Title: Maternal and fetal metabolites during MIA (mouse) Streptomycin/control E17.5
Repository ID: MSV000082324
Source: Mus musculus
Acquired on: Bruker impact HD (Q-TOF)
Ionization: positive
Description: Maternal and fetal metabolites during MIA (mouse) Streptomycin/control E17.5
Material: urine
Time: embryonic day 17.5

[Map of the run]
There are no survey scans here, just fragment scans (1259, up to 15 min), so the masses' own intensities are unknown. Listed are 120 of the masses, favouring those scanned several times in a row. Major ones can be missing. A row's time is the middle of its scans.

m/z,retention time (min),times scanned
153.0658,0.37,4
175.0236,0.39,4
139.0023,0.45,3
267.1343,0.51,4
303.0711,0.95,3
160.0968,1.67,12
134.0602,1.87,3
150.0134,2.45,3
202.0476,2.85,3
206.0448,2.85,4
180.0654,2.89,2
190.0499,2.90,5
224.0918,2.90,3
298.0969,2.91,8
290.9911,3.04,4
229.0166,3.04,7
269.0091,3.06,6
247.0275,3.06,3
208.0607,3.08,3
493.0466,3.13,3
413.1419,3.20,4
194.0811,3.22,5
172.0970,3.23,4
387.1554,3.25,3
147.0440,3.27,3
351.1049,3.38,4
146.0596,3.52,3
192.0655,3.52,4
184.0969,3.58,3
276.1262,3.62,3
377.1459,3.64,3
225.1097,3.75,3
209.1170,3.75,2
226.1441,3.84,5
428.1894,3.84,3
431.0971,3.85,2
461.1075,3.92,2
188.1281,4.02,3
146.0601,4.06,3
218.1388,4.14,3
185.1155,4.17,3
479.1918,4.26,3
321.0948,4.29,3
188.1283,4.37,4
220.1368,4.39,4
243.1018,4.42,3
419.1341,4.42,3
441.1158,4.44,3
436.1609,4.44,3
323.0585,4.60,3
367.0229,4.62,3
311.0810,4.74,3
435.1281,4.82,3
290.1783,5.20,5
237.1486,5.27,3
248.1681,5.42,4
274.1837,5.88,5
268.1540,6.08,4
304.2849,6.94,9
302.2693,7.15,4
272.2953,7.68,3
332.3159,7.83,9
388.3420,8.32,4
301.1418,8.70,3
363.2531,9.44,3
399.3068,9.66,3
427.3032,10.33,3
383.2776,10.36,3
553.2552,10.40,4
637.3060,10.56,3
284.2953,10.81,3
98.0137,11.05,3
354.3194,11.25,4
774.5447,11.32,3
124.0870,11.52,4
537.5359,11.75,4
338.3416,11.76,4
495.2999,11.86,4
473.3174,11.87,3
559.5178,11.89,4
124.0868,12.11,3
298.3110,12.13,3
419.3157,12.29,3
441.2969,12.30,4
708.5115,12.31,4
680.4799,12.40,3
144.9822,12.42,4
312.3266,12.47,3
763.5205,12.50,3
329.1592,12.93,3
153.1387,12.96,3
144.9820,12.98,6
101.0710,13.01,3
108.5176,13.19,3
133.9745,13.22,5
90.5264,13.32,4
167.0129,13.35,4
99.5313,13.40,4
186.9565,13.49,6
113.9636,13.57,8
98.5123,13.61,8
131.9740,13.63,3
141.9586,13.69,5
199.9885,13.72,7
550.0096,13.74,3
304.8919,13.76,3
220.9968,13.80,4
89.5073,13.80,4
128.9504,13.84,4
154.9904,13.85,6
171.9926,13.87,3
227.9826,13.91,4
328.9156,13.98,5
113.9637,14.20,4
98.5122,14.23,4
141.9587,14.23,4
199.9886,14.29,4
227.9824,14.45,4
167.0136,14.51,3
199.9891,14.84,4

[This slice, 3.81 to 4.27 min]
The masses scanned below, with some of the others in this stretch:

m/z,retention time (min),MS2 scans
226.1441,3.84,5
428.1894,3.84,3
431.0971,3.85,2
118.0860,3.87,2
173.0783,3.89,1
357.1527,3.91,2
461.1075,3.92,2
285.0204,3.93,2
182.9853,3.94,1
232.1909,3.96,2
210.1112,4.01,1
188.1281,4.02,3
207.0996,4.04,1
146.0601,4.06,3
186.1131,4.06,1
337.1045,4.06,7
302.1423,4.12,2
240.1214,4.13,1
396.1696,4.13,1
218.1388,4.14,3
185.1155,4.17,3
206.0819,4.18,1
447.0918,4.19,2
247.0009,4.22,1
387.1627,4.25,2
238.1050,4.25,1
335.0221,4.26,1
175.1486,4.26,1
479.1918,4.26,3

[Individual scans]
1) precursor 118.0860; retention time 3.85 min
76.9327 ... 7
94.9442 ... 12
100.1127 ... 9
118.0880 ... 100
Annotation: Composition C5H12NO2+; not identified further. This scan alone may not settle the call.

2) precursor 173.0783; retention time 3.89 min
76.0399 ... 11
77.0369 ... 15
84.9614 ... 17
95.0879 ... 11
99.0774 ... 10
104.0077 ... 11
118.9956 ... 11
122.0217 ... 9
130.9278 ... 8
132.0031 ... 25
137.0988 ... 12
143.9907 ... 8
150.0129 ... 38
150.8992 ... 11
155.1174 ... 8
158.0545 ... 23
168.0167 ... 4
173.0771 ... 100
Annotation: Precursor loses C2H2O3 to 99.0774.

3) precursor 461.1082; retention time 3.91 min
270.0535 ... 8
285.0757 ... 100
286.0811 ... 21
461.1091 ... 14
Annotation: C22H21O11+; most likely C22H20O11 as [M+H]+. No structure assigned. Confidence 0.98.
Peak assignments: 285.0757: C16H13O5+ | 461.1091: C22H21O11+ (precursor)

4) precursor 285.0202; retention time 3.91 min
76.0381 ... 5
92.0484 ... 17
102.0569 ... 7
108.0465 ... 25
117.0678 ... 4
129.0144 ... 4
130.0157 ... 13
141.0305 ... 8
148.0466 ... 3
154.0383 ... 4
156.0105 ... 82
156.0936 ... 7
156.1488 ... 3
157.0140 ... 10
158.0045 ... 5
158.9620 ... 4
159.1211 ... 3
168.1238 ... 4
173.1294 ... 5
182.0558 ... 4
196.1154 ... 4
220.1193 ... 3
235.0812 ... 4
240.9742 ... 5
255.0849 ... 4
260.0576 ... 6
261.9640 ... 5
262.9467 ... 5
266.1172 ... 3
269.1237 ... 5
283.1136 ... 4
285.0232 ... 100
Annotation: [M+H]+ of C10H9ClN4O2S; best candidate, uncertain: Sulfaclozine, Nc1ccc(S(=O)(=O)Nc2cncc(Cl)n2)cc1. Confidence 0.56.
Structure candidates for C10H9ClN4O2S [M+H]+, most likely first: Sulfaclozine, Nc1ccc(S(=O)(=O)Nc2cncc(Cl)n2)cc1 0.56 | Sulfachloropyridazine, Nc1ccc(S(=O)(=O)Nc2ccc(Cl)nn2)cc1 0.35 | sulfachlorpyrazine, Nc1ccc(S(=O)(=O)Nc2cnc(Cl)cn2)cc1 0.03 | other 0.06
Peak assignments: 92.0484: C6H6N+ | 130.0157: C4H5ClN3+ | 285.0232: C10H10ClN4O2S+ (precursor)

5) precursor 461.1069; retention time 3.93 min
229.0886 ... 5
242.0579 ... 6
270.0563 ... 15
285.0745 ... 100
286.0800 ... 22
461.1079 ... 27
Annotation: Tentative composition C22H21O11+. This scan alone may not settle the call. Confidence 0.86.
Peak assignments: 285.0745: C16H13O5+ | 461.1079: C22H21O11+ (precursor)

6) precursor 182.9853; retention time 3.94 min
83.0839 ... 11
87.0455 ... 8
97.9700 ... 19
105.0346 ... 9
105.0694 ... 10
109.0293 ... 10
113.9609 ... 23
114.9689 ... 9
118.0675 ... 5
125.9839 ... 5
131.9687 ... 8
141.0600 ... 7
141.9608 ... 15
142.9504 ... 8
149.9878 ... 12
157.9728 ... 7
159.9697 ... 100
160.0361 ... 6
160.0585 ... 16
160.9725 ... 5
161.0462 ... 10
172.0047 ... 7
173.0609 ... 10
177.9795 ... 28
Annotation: Likely inorganic or metal-containing ion. This scan alone may not settle the call. Confidence 0.76.

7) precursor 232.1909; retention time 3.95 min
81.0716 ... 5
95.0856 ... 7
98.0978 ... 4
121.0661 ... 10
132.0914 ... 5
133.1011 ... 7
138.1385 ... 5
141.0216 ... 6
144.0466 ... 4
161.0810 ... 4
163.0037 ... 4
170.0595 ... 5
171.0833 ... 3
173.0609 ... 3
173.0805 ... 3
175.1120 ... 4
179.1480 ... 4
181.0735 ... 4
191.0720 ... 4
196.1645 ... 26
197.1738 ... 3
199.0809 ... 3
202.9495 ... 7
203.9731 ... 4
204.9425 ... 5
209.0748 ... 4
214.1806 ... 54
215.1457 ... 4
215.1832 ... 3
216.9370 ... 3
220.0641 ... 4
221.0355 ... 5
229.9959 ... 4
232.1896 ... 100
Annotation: C12H26NO3+; most likely C12H25NO3 as [M+H]+. No structure assigned. Confidence 0.82.
Peak assignments: 95.0856: C7H11+ | 98.0978: C6H12N+ | 121.0661: C8H9O+ | 133.1011: C10H13+ | 214.1806: C12H24NO2+ loss of H2O | 232.1896: C12H26NO3+ (precursor)

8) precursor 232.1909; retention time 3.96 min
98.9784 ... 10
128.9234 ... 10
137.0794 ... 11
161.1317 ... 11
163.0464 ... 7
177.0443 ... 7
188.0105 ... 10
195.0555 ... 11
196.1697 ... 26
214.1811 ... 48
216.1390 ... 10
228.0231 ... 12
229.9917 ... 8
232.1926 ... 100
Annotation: Tentative composition C12H26NO3+.

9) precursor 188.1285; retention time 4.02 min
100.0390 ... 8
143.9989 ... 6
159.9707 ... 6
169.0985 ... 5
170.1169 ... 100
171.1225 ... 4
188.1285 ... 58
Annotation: C9H18NO3+; most likely C9H17NO3 as [M+H]+. No structure assigned. This scan alone may not settle the call. Confidence 0.92.
Structure candidates for C9H17NO3 [M+H]+, most likely first: 9-amino-9-oxononanoic acid, NC(=O)CCCCCCCC(=O)O 0.28 | 3-(2-amino-2-oxoethyl)-5-methylhexanoic acid, CC(C)CC(CC(N)=O)CC(=O)O 0.05 | other 0.67
Peak assignments: 100.0390: C4H6NO2+ loss of C5H12O | 170.1169: C9H16NO2+ loss of H2O | 188.1285: C9H18NO3+ (precursor)

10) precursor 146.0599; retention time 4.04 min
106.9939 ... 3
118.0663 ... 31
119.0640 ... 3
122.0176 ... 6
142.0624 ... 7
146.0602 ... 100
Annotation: Composition C9H8NO+; not identified further. Confidence 1.00.
Peak assignments: 118.0663: C8H8N+ loss of CO | 146.0602: C9H8NO+ (precursor)

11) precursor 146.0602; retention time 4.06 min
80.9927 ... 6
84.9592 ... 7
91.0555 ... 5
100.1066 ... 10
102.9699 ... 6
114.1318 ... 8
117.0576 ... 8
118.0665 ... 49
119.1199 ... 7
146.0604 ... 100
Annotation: Composition C9H8NO+; not identified further. Confidence 1.00.
Peak assignments: 91.0555: C7H7+ loss of C2HNO | 118.0665: C8H8N+ loss of CO | 146.0604: C9H8NO+ (precursor)

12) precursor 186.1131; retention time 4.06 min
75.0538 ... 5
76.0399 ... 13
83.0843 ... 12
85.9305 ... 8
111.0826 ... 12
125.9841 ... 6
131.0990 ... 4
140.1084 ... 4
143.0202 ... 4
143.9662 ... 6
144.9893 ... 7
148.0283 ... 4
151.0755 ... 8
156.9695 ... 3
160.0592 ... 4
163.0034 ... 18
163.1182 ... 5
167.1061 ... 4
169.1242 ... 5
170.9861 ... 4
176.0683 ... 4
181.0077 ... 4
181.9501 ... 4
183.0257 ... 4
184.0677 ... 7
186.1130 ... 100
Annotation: C9H16NO3+; most likely C9H15NO3 as [M+H]+. No structure assigned.

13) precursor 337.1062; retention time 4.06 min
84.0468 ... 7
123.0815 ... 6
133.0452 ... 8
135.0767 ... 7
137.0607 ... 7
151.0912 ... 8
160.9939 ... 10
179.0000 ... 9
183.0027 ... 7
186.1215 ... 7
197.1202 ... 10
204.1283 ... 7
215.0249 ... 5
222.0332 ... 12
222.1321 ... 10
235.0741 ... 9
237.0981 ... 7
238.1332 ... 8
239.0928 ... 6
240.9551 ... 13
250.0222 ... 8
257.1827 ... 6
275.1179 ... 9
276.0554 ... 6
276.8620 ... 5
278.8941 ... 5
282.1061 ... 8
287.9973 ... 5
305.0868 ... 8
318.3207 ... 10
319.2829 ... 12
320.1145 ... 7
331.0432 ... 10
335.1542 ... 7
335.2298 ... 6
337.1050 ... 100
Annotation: Tentative composition C18H18NaO5+. This scan alone may not settle the call.

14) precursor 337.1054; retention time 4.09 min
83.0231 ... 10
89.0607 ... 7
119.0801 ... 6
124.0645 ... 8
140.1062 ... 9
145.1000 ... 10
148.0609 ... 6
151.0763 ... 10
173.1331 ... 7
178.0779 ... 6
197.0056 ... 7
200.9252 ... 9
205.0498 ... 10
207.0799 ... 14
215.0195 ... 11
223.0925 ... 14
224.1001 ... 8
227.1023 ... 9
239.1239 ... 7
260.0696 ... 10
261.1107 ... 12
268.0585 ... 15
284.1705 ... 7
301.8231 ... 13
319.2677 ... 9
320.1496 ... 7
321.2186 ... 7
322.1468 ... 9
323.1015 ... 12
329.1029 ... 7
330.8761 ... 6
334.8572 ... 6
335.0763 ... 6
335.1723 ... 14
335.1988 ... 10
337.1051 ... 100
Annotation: Tentative composition C18H18NaO5+. This scan alone may not settle the call.

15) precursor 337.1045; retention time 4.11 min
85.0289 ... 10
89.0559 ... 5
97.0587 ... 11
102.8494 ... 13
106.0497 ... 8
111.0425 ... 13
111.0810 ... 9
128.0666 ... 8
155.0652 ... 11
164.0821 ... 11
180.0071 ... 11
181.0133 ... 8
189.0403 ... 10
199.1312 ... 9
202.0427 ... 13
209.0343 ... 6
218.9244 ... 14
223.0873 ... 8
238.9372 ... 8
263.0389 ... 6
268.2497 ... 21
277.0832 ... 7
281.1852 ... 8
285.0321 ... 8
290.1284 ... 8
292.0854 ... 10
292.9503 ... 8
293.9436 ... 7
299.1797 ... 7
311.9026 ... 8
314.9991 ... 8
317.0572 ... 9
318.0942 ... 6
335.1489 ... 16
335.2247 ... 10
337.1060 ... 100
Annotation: Tentative composition C18H18NaO5+. This scan alone may not settle the call.

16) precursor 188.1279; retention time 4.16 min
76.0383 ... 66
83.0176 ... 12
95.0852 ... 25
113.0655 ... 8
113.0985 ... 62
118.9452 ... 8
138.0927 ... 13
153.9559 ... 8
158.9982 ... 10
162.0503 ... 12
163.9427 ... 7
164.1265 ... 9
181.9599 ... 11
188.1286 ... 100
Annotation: Tentative composition C9H18NO3+. This scan alone may not settle the call.

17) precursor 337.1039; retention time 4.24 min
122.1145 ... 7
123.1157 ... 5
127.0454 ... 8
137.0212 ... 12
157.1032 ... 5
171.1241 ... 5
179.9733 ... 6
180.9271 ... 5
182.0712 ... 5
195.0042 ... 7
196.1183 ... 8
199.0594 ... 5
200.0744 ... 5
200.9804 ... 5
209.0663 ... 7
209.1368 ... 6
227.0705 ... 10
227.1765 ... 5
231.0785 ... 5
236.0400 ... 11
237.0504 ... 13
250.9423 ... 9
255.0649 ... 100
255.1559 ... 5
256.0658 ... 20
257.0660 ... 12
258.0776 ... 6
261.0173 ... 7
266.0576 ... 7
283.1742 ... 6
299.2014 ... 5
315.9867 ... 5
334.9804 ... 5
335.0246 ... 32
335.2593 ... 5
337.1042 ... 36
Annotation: Tentative composition C18H18NaO5+. This scan alone may not settle the call. Confidence 0.77.
Peak assignments: 137.0212: C5H6NaO3+ | 227.0705: C14H11O3+ | 231.0785: C15H12NaO+ | 337.1042: C18H18NaO5+ (precursor)

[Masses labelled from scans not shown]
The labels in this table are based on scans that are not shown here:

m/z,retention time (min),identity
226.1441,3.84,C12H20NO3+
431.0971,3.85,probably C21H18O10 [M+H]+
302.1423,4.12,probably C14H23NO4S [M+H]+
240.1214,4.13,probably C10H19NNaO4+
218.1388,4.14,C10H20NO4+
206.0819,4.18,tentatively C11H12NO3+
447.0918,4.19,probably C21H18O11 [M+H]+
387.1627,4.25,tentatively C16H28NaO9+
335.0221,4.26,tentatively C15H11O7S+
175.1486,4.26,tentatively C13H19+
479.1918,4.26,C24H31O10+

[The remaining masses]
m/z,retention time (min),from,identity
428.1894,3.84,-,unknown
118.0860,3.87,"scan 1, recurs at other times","probably C5H12NO2+ (perhaps background, or a peak's tail)"
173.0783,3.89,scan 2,unknown
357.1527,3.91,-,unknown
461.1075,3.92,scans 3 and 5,probably C22H20O11 [M+H]+
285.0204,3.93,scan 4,"tentatively Sulfaclozine, C10H9ClN4O2S [M+H]+, often an added standard"
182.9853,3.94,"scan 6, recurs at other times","probably an inorganic or metal-containing ion (perhaps background, or a peak's tail)"
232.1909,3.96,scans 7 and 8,probably C12H25NO3 [M+H]+
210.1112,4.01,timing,probably [M+Na]+ of the molecule that gives 188.1281 (C9H17NO3)
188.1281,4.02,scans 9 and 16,probably C9H17NO3 [M+H]+
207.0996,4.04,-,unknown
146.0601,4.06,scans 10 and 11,C9H8NO+
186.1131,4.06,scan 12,probably C9H15NO3 [M+H]+
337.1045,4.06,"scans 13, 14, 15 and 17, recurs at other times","tentatively C18H18NaO5+ (perhaps background, or a peak's tail)"
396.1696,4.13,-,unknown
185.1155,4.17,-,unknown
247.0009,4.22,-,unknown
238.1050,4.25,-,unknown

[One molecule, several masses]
- At 4.02 min, 2 masses probably come from one molecule, C9H17NO3: 188.1281 [M+H]+ and 210.1112 [M+Na]+.